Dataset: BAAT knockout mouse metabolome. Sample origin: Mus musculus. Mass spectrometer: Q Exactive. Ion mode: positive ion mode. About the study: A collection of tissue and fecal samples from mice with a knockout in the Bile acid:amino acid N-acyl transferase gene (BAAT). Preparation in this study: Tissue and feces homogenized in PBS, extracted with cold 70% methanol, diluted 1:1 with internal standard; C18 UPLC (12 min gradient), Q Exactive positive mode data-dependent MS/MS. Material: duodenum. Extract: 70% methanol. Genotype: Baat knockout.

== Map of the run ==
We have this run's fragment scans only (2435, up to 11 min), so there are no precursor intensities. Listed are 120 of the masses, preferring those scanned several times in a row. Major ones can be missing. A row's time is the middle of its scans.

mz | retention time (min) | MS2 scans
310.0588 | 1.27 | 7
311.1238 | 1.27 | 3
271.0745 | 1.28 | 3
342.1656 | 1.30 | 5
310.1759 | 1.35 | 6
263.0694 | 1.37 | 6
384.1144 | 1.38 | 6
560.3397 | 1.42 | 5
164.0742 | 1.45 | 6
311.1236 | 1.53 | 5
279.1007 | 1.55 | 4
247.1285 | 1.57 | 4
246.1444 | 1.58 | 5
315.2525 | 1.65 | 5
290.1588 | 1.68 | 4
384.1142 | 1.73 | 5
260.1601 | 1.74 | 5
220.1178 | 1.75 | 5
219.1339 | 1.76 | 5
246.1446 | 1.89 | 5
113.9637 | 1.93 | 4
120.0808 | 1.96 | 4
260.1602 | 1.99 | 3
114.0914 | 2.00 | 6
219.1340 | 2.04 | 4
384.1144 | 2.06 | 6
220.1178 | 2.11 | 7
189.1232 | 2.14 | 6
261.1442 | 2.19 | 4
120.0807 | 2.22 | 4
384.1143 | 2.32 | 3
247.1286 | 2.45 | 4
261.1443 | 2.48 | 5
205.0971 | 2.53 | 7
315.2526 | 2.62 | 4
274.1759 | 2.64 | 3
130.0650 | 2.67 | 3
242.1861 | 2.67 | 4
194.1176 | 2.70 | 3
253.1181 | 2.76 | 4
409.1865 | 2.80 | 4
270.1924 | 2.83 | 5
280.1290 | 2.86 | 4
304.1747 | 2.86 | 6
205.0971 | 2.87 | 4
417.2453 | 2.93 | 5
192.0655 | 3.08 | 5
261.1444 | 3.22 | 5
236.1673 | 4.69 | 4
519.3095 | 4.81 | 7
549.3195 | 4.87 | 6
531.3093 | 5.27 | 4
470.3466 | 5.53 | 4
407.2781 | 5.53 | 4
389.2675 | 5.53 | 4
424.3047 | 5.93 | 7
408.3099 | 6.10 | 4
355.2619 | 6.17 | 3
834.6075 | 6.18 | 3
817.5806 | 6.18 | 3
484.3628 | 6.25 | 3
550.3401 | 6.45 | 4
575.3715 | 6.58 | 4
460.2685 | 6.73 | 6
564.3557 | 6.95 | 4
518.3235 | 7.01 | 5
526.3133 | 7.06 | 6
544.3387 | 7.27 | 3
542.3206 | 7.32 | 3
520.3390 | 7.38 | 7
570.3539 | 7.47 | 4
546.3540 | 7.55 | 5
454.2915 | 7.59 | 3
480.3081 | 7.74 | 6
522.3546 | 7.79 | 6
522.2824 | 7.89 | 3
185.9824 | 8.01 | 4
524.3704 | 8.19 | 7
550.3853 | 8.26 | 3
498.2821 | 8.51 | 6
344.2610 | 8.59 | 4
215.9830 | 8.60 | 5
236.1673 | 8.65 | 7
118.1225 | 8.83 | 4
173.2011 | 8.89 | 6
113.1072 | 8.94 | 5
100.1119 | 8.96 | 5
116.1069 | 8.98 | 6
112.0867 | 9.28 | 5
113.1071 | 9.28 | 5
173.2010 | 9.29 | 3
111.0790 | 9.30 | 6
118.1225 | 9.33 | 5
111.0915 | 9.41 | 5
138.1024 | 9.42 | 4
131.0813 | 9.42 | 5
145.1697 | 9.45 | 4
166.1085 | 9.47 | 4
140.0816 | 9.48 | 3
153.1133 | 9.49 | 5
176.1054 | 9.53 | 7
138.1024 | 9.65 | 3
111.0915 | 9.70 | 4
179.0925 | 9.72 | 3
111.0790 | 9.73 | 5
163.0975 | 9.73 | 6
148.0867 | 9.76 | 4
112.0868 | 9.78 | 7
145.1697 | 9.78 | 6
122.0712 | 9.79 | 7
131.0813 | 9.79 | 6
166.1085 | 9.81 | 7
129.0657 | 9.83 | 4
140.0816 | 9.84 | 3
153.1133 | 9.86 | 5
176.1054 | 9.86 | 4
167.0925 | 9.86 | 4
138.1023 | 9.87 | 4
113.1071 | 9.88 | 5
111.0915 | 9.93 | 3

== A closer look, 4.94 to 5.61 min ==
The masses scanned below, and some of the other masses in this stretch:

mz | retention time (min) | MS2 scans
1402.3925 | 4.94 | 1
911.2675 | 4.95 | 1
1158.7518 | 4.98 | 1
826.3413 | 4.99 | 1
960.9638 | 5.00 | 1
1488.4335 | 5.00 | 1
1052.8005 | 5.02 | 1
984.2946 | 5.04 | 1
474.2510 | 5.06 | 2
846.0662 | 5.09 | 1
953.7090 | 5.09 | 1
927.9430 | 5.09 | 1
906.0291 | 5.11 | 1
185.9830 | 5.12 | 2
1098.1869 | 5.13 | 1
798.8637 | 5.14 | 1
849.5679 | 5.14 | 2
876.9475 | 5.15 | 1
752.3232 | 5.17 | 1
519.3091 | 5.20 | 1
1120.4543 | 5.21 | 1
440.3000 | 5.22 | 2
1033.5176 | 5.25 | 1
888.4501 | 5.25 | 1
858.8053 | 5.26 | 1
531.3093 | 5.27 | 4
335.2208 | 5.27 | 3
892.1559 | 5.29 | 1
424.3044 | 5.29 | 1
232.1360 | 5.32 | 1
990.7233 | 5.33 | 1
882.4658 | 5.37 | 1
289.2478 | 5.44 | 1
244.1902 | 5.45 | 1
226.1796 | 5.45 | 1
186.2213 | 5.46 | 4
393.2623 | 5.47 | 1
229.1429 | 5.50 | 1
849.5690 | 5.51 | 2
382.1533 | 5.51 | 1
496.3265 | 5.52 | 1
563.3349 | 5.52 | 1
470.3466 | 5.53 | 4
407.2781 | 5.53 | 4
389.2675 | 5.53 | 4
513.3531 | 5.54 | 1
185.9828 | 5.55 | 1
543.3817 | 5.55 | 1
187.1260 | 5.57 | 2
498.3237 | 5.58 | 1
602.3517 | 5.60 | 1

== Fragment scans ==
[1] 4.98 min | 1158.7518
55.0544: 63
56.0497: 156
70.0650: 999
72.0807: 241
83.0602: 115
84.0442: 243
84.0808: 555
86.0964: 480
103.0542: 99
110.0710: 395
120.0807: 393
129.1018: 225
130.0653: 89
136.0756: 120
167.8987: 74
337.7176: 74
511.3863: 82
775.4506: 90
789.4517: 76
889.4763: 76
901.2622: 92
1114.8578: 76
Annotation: Low-mass fragments fit 136.0756 C8H10NO+, 130.0653 C9H8N+, 120.0807 C8H10N+, 110.0710 C5H8N3+, 103.0542 C8H7+, 86.0964 C5H12N+, 84.0808 C5H10N+, 84.0442 C4H6NO+, 83.0602 C4H7N2+, 72.0807 C4H10N+, 70.0650 C4H8N+, 56.0497 C3H6N+, 55.0544 C4H7+. Commonly read as 120.0807 (phenylalanine immonium), 110.0710 (histidine immonium), 86.0964 (leucine or isoleucine immonium), though other structures fit. No confident formula. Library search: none.

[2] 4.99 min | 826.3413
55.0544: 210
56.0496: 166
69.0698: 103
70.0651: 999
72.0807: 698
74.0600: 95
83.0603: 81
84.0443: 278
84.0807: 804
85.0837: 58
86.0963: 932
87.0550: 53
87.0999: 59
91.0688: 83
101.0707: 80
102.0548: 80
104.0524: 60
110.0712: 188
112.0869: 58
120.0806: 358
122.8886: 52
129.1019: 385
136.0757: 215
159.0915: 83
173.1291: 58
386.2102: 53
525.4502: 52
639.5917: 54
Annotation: Low-mass fragments fit 159.0915 C10H11N2+, 136.0757 C8H10NO+, 129.1019 C6H13N2O+, 120.0806 C8H10N+, 112.0869 C5H10N3+, 110.0712 C5H8N3+, 102.0548 C4H8NO2+, 101.0707 C4H9N2O+, 87.0550 C3H7N2O+, 86.0963 C5H12N+, 84.0807 C5H10N+, 84.0443 C4H6NO+, 83.0603 C4H7N2+, 74.0600 C3H8NO+, 72.0807 C4H10N+, 70.0651 C4H8N+, 69.0698 C5H9+, 56.0496 C3H6N+, 55.0544 C4H7+. Commonly read as 136.0757 (tyrosine immonium), 120.0806 (phenylalanine immonium), 110.0712 (histidine immonium), though other structures fit. No confident formula. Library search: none.

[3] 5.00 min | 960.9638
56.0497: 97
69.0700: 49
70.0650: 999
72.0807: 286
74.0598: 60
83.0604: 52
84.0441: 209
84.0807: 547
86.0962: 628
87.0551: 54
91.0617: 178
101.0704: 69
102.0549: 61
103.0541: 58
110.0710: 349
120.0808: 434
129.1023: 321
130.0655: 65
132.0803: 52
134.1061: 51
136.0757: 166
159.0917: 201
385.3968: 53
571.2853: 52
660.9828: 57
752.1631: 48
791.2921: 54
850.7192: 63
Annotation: Low-mass fragments fit 159.0917 C10H11N2+, 136.0757 C8H10NO+, 132.0803 C9H10N+, 130.0655 C9H8N+, 129.1023 C6H13N2O+, 120.0808 C8H10N+, 110.0710 C5H8N3+, 103.0541 C8H7+, 102.0549 C4H8NO2+, 101.0704 C4H9N2O+, 87.0551 C3H7N2O+, 86.0962 C5H12N+, 84.0807 C5H10N+, 84.0441 C4H6NO+, 83.0604 C4H7N2+, 74.0598 C3H8NO+, 72.0807 C4H10N+, 70.0650 C4H8N+, 56.0497 C3H6N+. Commonly read as 159.0917 (tryptophan immonium), 136.0757 (tyrosine immonium), 120.0808 (phenylalanine immonium), though other structures fit. No confident formula. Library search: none.

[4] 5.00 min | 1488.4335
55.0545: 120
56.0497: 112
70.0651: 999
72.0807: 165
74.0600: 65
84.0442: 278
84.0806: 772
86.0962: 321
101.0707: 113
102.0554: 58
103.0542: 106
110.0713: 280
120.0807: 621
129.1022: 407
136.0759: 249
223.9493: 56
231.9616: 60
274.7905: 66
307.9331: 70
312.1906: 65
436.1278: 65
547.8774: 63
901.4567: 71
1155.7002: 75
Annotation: Low-mass fragments fit 136.0759 C8H10NO+, 129.1022 C6H13N2O+, 120.0807 C8H10N+, 110.0713 C5H8N3+, 103.0542 C8H7+, 102.0554 C4H8NO2+, 101.0707 C4H9N2O+, 86.0962 C5H12N+, 84.0806 C5H10N+, 84.0442 C4H6NO+, 74.0600 C3H8NO+, 72.0807 C4H10N+, 70.0651 C4H8N+, 56.0497 C3H6N+, 55.0545 C4H7+. Commonly read as 136.0759 (tyrosine immonium), 120.0807 (phenylalanine immonium), 110.0713 (histidine immonium), though other structures fit. No confident formula. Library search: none.

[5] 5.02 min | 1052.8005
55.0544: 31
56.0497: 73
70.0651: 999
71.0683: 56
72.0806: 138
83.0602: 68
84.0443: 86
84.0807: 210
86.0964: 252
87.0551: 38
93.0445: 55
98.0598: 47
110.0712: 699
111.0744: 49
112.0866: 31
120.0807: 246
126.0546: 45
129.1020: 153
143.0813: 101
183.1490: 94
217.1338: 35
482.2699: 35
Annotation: Low-mass fragments fit 143.0813 C6H11N2O2+, 129.1020 C6H13N2O+, 120.0807 C8H10N+, 110.0712 C5H8N3+, 93.0445 C5H5N2+, 86.0964 C5H12N+, 84.0807 C5H10N+, 84.0443 C4H6NO+, 83.0602 C4H7N2+, 72.0806 C4H10N+, 70.0651 C4H8N+, 56.0497 C3H6N+. Commonly read as 120.0807 (phenylalanine immonium), 110.0712 (histidine immonium), 86.0964 (leucine or isoleucine immonium), though other structures fit. No confident formula. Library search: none.

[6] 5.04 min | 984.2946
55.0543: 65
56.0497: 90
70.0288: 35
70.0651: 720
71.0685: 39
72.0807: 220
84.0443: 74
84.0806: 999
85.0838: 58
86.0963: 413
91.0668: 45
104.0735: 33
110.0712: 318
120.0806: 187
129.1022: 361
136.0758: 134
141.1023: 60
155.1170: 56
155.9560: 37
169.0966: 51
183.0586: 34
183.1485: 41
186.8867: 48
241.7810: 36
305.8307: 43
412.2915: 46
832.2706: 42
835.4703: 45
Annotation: Low-mass fragments fit 141.1023 C7H13N2O+, 136.0758 C8H10NO+, 129.1022 C6H13N2O+, 120.0806 C8H10N+, 110.0712 C5H8N3+, 86.0963 C5H12N+, 84.0806 C5H10N+, 84.0443 C4H6NO+, 72.0807 C4H10N+, 70.0651 C4H8N+, 56.0497 C3H6N+, 55.0543 C4H7+. Commonly read as 120.0806 (phenylalanine immonium), 110.0712 (histidine immonium), 86.0963 (leucine or isoleucine immonium), though other structures fit. No confident formula. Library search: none.

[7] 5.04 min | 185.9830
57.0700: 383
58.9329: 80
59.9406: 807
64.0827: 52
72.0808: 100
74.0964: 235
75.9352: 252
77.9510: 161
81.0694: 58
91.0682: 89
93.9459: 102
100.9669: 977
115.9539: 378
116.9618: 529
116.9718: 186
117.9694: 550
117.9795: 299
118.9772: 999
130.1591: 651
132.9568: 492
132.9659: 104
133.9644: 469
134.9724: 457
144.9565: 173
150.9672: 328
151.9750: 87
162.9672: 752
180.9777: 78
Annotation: Reads as inorganic or metal-containing ion. (p = 0.80)

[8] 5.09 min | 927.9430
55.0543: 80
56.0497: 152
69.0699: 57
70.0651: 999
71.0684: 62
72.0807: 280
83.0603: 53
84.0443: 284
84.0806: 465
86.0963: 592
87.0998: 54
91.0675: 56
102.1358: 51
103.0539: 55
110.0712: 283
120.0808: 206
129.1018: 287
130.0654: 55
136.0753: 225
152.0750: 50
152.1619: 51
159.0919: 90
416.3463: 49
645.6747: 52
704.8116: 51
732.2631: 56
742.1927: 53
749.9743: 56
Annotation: Low-mass fragments fit 159.0919 C10H11N2+, 136.0753 C8H10NO+, 130.0654 C9H8N+, 120.0808 C8H10N+, 110.0712 C5H8N3+, 103.0539 C8H7+, 86.0963 C5H12N+, 84.0806 C5H10N+, 84.0443 C4H6NO+, 83.0603 C4H7N2+, 72.0807 C4H10N+, 70.0651 C4H8N+, 69.0699 C5H9+, 56.0497 C3H6N+, 55.0543 C4H7+. Commonly read as 136.0753 (tyrosine immonium), 120.0808 (phenylalanine immonium), 110.0712 (histidine immonium), though other structures fit. No confident formula. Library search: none.

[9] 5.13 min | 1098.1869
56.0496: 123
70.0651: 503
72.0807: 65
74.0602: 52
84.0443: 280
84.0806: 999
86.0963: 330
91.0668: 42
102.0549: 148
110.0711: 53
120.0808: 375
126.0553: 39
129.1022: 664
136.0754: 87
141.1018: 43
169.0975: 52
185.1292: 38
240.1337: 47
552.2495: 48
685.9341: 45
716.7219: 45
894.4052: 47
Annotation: Low-mass fragments fit 136.0754 C8H10NO+, 129.1022 C6H13N2O+, 120.0808 C8H10N+, 110.0711 C5H8N3+, 102.0549 C4H8NO2+, 86.0963 C5H12N+, 84.0806 C5H10N+, 84.0443 C4H6NO+, 74.0602 C3H8NO+, 72.0807 C4H10N+, 70.0651 C4H8N+, 56.0496 C3H6N+. Commonly read as 120.0808 (phenylalanine immonium), 86.0963 (leucine or isoleucine immonium), 84.0806 (lysine or pipecolate immonium), though other structures fit. No confident formula. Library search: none.

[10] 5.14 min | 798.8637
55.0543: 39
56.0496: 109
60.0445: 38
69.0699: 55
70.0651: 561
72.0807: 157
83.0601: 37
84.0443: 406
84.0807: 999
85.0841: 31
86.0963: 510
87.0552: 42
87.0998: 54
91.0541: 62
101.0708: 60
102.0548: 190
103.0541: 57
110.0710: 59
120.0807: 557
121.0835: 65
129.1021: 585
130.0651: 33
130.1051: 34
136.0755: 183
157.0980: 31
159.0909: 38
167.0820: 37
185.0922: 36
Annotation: Low-mass fragments fit 136.0755 C8H10NO+, 129.1021 C6H13N2O+, 120.0807 C8H10N+, 110.0710 C5H8N3+, 103.0541 C8H7+, 102.0548 C4H8NO2+, 101.0708 C4H9N2O+, 91.0541 C7H7+, 86.0963 C5H12N+, 84.0807 C5H10N+, 84.0443 C4H6NO+, 72.0807 C4H10N+, 70.0651 C4H8N+, 69.0699 C5H9+, 56.0496 C3H6N+. Commonly read as 136.0755 (tyrosine immonium), 120.0807 (phenylalanine immonium), 86.0963 (leucine or isoleucine immonium), though other structures fit. No confident formula. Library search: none.

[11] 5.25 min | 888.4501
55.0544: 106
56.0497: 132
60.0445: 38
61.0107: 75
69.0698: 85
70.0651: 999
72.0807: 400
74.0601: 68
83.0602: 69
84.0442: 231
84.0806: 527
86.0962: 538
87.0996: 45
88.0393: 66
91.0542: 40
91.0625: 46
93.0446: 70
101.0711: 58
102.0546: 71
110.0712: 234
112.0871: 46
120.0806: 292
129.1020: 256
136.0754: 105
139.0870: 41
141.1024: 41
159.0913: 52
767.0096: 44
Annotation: Low-mass fragments fit 159.0913 C10H11N2+, 136.0754 C8H10NO+, 129.1020 C6H13N2O+, 120.0806 C8H10N+, 110.0712 C5H8N3+, 102.0546 C4H8NO2+, 101.0711 C4H9N2O+, 93.0446 C5H5N2+, 88.0393 C3H6NO2+, 86.0962 C5H12N+, 84.0806 C5H10N+, 84.0442 C4H6NO+, 83.0602 C4H7N2+, 74.0601 C3H8NO+, 72.0807 C4H10N+, 70.0651 C4H8N+, 69.0698 C5H9+, 56.0497 C3H6N+, 55.0544 C4H7+. Commonly read as 120.0806 (phenylalanine immonium), 110.0712 (histidine immonium), 86.0962 (leucine or isoleucine immonium), though other structures fit. No confident formula. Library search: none.

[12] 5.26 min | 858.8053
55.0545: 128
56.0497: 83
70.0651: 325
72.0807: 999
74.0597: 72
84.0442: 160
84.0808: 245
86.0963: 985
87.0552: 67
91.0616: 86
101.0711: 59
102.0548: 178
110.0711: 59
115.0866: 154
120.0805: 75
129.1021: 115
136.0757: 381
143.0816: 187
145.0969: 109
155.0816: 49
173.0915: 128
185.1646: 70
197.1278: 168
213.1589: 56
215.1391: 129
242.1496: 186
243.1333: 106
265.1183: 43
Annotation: Low-mass fragments fit 173.0915 C7H13N2O3+, 145.0969 C6H13N2O2+, 143.0816 C6H11N2O2+, 136.0757 C8H10NO+, 129.1021 C6H13N2O+, 120.0805 C8H10N+, 115.0866 C5H11N2O+, 110.0711 C5H8N3+, 102.0548 C4H8NO2+, 101.0711 C4H9N2O+, 87.0552 C3H7N2O+, 86.0963 C5H12N+, 84.0808 C5H10N+, 84.0442 C4H6NO+, 74.0597 C3H8NO+, 72.0807 C4H10N+, 70.0651 C4H8N+, 56.0497 C3H6N+, 55.0545 C4H7+. Commonly read as 136.0757 (tyrosine immonium), 86.0963 (leucine or isoleucine immonium), 84.0808 (lysine or pipecolate immonium), though other structures fit. No confident formula. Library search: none.

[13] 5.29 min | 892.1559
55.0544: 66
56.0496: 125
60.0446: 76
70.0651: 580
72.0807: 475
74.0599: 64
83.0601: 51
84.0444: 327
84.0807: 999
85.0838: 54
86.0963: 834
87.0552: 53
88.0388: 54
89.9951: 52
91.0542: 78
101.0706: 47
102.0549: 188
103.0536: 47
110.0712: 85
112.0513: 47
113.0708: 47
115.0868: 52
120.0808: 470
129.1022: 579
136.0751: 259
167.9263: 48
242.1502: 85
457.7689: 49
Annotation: Low-mass fragments fit 129.1022 C6H13N2O+, 120.0808 C8H10N+, 115.0868 C5H11N2O+, 110.0712 C5H8N3+, 102.0549 C4H8NO2+, 91.0542 C7H7+, 88.0388 C3H6NO2+, 87.0552 C3H7N2O+, 86.0963 C5H12N+, 84.0807 C5H10N+, 84.0444 C4H6NO+, 83.0601 C4H7N2+, 74.0599 C3H8NO+, 72.0807 C4H10N+, 70.0651 C4H8N+, 60.0446 C2H6NO+, 56.0496 C3H6N+, 55.0544 C4H7+. Commonly read as 120.0808 (phenylalanine immonium), 86.0963 (leucine or isoleucine immonium), 84.0807 (lysine or pipecolate immonium), though other structures fit. No confident formula. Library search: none.

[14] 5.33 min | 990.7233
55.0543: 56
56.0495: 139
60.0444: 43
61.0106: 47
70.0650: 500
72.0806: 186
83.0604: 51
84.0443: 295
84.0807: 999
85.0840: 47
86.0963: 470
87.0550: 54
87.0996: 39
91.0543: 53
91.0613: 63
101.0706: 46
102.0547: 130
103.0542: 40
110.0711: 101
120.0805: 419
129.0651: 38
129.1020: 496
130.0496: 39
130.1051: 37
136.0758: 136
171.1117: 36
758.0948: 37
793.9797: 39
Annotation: Low-mass fragments fit 136.0758 C8H10NO+, 129.1020 C6H13N2O+, 120.0805 C8H10N+, 110.0711 C5H8N3+, 102.0547 C4H8NO2+, 91.0543 C7H7+, 87.0550 C3H7N2O+, 86.0963 C5H12N+, 84.0807 C5H10N+, 84.0443 C4H6NO+, 83.0604 C4H7N2+, 72.0806 C4H10N+, 70.0650 C4H8N+, 56.0495 C3H6N+, 55.0543 C4H7+. Commonly read as 120.0805 (phenylalanine immonium), 86.0963 (leucine or isoleucine immonium), 84.0807 (lysine or pipecolate immonium), though other structures fit. No confident formula. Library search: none.

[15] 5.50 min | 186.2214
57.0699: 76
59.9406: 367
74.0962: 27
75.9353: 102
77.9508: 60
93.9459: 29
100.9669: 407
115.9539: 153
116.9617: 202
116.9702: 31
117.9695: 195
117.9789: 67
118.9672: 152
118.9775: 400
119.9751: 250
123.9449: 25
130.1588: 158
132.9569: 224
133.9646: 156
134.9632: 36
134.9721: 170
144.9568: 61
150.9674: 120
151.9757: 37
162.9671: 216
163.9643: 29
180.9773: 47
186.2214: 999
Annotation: The ion is C12H28N+. Some main peaks are unassigned, so the spectrum may be mixed.

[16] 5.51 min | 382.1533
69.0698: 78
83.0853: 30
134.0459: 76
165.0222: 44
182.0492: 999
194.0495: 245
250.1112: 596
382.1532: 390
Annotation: Likely CSc1nc(NCC=C(C)C)c2ncn(C3OC(CO)C(O)C3O)c2n1 (C16H23N5O4S, [M+H]+). (p = 0.78). Likely class: Purine nucleosides.
Annotated peaks:
382.1532 C16H24N5O4S+ precursor
250.1112 C11H16N5S+ from *n1cnc2c(NCC=C(C)C)nc(SC)nc21
194.0495 C7H8N5S+ loss of C9H16O4
182.0492 C6H8N5S+
134.0459 C5H4N5+
69.0698 C5H9+ from *CC=C(C)C
Possible structures for C16H23N5O4S [M+H]+ (probability):
CSc1nc(NCC=C(C)C)c2ncn(C3OC(CO)C(O)C3O)c2n1 0.78
something else 0.22

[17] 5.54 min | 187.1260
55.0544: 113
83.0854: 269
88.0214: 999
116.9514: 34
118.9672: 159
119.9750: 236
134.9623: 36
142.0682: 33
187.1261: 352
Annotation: Likely 3-cyclohexyl-1,1-dimethylthiourea, CN(C)C(=S)NC1CCCCC1 (C9H18N2S, [M+H]+). (p = 0.74). Likely class: Thioureas.
Annotated peaks:
187.1261 C9H19N2S+ precursor
88.0214 C3H6NS+ loss of C6H13N
83.0854 C6H11+ from *C1CCCCC1
55.0544 C4H7+ loss of C5H12N2S
Possible structures for C9H18N2S [M+H]+ (probability):
3-cyclohexyl-1,1-dimethylthiourea, CN(C)C(=S)NC1CCCCC1 0.74
something else 0.26

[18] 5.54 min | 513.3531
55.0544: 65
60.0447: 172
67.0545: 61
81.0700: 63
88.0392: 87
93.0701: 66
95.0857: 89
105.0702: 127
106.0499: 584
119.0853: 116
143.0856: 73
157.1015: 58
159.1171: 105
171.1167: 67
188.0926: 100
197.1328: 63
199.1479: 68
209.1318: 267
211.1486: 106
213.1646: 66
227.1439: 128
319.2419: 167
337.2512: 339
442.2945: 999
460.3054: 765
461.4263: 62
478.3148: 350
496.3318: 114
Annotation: Likely Ser-CA, CC(CCC(=O)NC(CO)C(=O)O)C1CCC2C3C(O)CC4CC(O)CCC4(C)C3CC(O)C12C (C27H45NO7, [M+NH4]+). (p = 0.71). Likely class: Steroids and steroid derivatives.
Annotated peaks:
478.3148 C27H44NO6+ loss of H2O + NH3
460.3054 C27H42NO5+ loss of 2 H2O + NH3
442.2945 C27H40NO4+
337.2512 C24H33O+
319.2419 C24H31+
211.1486 C16H19+
209.1318 C16H17+
199.1479 C15H19+
197.1328 C15H17+
171.1167 C13H15+
159.1171 C12H15+
157.1015 C12H13+
143.0856 C11H11+
119.0853 C9H11+
106.0499 C3H8NO3+
105.0702 C8H9+
95.0857 C7H11+
93.0701 C7H9+
88.0392 C3H6NO2+
81.0700 C6H9+
67.0545 C5H7+
60.0447 C2H6NO+
55.0544 C4H7+
Possible structures for C27H45NO7 [M+NH4]+ (probability):
Ser-CA, CC(CCC(=O)NC(CO)C(=O)O)C1CCC2C3C(O)CC4CC(O)CCC4(C)C3CC(O)C12C 0.71
something else 0.29

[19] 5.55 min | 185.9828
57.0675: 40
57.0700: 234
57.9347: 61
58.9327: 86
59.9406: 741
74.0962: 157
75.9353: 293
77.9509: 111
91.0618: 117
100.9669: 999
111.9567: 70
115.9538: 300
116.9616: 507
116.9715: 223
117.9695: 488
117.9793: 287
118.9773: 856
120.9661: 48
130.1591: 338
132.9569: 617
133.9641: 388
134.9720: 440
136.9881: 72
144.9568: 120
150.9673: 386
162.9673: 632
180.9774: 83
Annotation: Reads as inorganic or metal-containing ion. (p = 0.80)

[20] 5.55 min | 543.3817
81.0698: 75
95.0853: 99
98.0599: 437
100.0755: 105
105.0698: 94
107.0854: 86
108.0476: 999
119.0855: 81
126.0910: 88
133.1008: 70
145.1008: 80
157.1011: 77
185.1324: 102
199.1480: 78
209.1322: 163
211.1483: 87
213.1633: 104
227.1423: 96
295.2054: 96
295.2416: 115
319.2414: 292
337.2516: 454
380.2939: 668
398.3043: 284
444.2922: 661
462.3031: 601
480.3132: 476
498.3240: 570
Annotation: Likely formula C29H51NO5S ([M+NH4]+, ion C29H55N2O5S+). (p = 0.71). Likely class: Steroids and steroid derivatives.
Annotated peaks:
498.3240 C27H48NO5S+ loss of C2H7N
480.3132 C27H46NO4S+
462.3031 C27H44NO3S+
444.2922 C27H42NO2S+
398.3043 C26H40NO2+
380.2939 C26H38NO+
337.2516 C16H37N2O3S+
319.2414 C16H35N2O2S+
295.2416 C22H31+
227.1423 C16H19O+
213.1633 C16H21+
211.1483 C16H19+
199.1480 C15H19+
185.1324 C14H17+
157.1011 C12H13+
145.1008 C11H13+
133.1008 C10H13+
126.0910 C7H12NO+
119.0855 C9H11+
108.0476 C3H10NOS+
107.0854 C8H11+
105.0698 C8H9+
100.0755 C5H10NO+
98.0599 C5H8NO+
95.0853 C7H11+
81.0698 C6H9+

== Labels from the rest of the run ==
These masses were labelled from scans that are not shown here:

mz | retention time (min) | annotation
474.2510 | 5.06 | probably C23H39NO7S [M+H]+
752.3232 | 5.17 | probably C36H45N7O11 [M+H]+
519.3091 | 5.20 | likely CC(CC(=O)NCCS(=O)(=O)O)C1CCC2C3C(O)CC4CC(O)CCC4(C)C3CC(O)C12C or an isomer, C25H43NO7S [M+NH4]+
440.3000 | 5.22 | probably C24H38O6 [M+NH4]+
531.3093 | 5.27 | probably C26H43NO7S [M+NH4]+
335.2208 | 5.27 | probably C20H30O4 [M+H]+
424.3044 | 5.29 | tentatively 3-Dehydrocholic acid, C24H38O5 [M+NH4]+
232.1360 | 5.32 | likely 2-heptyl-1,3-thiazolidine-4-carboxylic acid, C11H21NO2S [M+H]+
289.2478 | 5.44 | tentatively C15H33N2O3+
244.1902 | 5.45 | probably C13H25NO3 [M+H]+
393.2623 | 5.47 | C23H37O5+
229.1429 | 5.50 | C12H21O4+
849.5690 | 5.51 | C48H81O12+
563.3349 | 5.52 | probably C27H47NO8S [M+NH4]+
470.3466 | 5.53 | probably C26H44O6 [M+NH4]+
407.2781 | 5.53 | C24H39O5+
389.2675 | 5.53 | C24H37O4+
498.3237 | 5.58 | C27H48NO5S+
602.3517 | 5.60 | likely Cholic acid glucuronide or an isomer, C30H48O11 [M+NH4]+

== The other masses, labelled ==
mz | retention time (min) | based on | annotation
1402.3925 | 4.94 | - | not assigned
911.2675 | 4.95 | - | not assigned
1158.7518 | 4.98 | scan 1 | not assigned
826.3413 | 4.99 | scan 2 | not assigned
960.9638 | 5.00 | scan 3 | not assigned
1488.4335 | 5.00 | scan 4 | not assigned
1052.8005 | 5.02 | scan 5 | not assigned
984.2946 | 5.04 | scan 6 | not assigned
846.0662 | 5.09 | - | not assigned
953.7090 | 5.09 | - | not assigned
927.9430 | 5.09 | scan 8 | not assigned
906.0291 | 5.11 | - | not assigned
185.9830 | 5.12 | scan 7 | probably an inorganic or metal-containing ion
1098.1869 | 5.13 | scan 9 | not assigned
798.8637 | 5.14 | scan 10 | not assigned
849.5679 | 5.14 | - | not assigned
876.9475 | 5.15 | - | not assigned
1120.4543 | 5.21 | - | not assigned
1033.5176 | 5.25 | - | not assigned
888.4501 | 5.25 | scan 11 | not assigned
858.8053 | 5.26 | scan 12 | not assigned
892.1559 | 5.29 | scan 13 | not assigned
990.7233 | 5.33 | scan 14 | not assigned
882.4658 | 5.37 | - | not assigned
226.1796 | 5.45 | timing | probably [M+H-H2O]+ of the molecule that gives 244.1902 (C13H25NO3)
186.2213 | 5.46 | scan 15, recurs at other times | probably C12H28N+ (the spectrum may be mixed) (perhaps background, or a peak's tail)
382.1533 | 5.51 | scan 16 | likely CSc1nc(NCC=C(C)C)c2ncn(C3OC(CO)C(O)C3O)c2n1, C16H23N5O4S [M+H]+
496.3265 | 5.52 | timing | probably [M+H]+ of the molecule that gives 513.3531 (likely Ser-CA)
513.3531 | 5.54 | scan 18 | likely Ser-CA, C27H45NO7 [M+NH4]+
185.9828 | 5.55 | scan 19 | probably an inorganic or metal-containing ion
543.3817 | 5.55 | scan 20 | probably C29H51NO5S [M+NH4]+
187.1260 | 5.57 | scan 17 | likely 3-cyclohexyl-1,1-dimethylthiourea, C9H18N2S [M+H]+

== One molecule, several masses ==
- At 5.45 min, 2 masses probably come from one molecule, C13H25NO3: 244.1902 [M+H]+ and 226.1796 [M+H-H2O]+.
- At 5.54 min, 2 masses probably come from one molecule, likely Ser-CA (C27H45NO7): 513.3531 [M+NH4]+ and 496.3265 [M+H]+.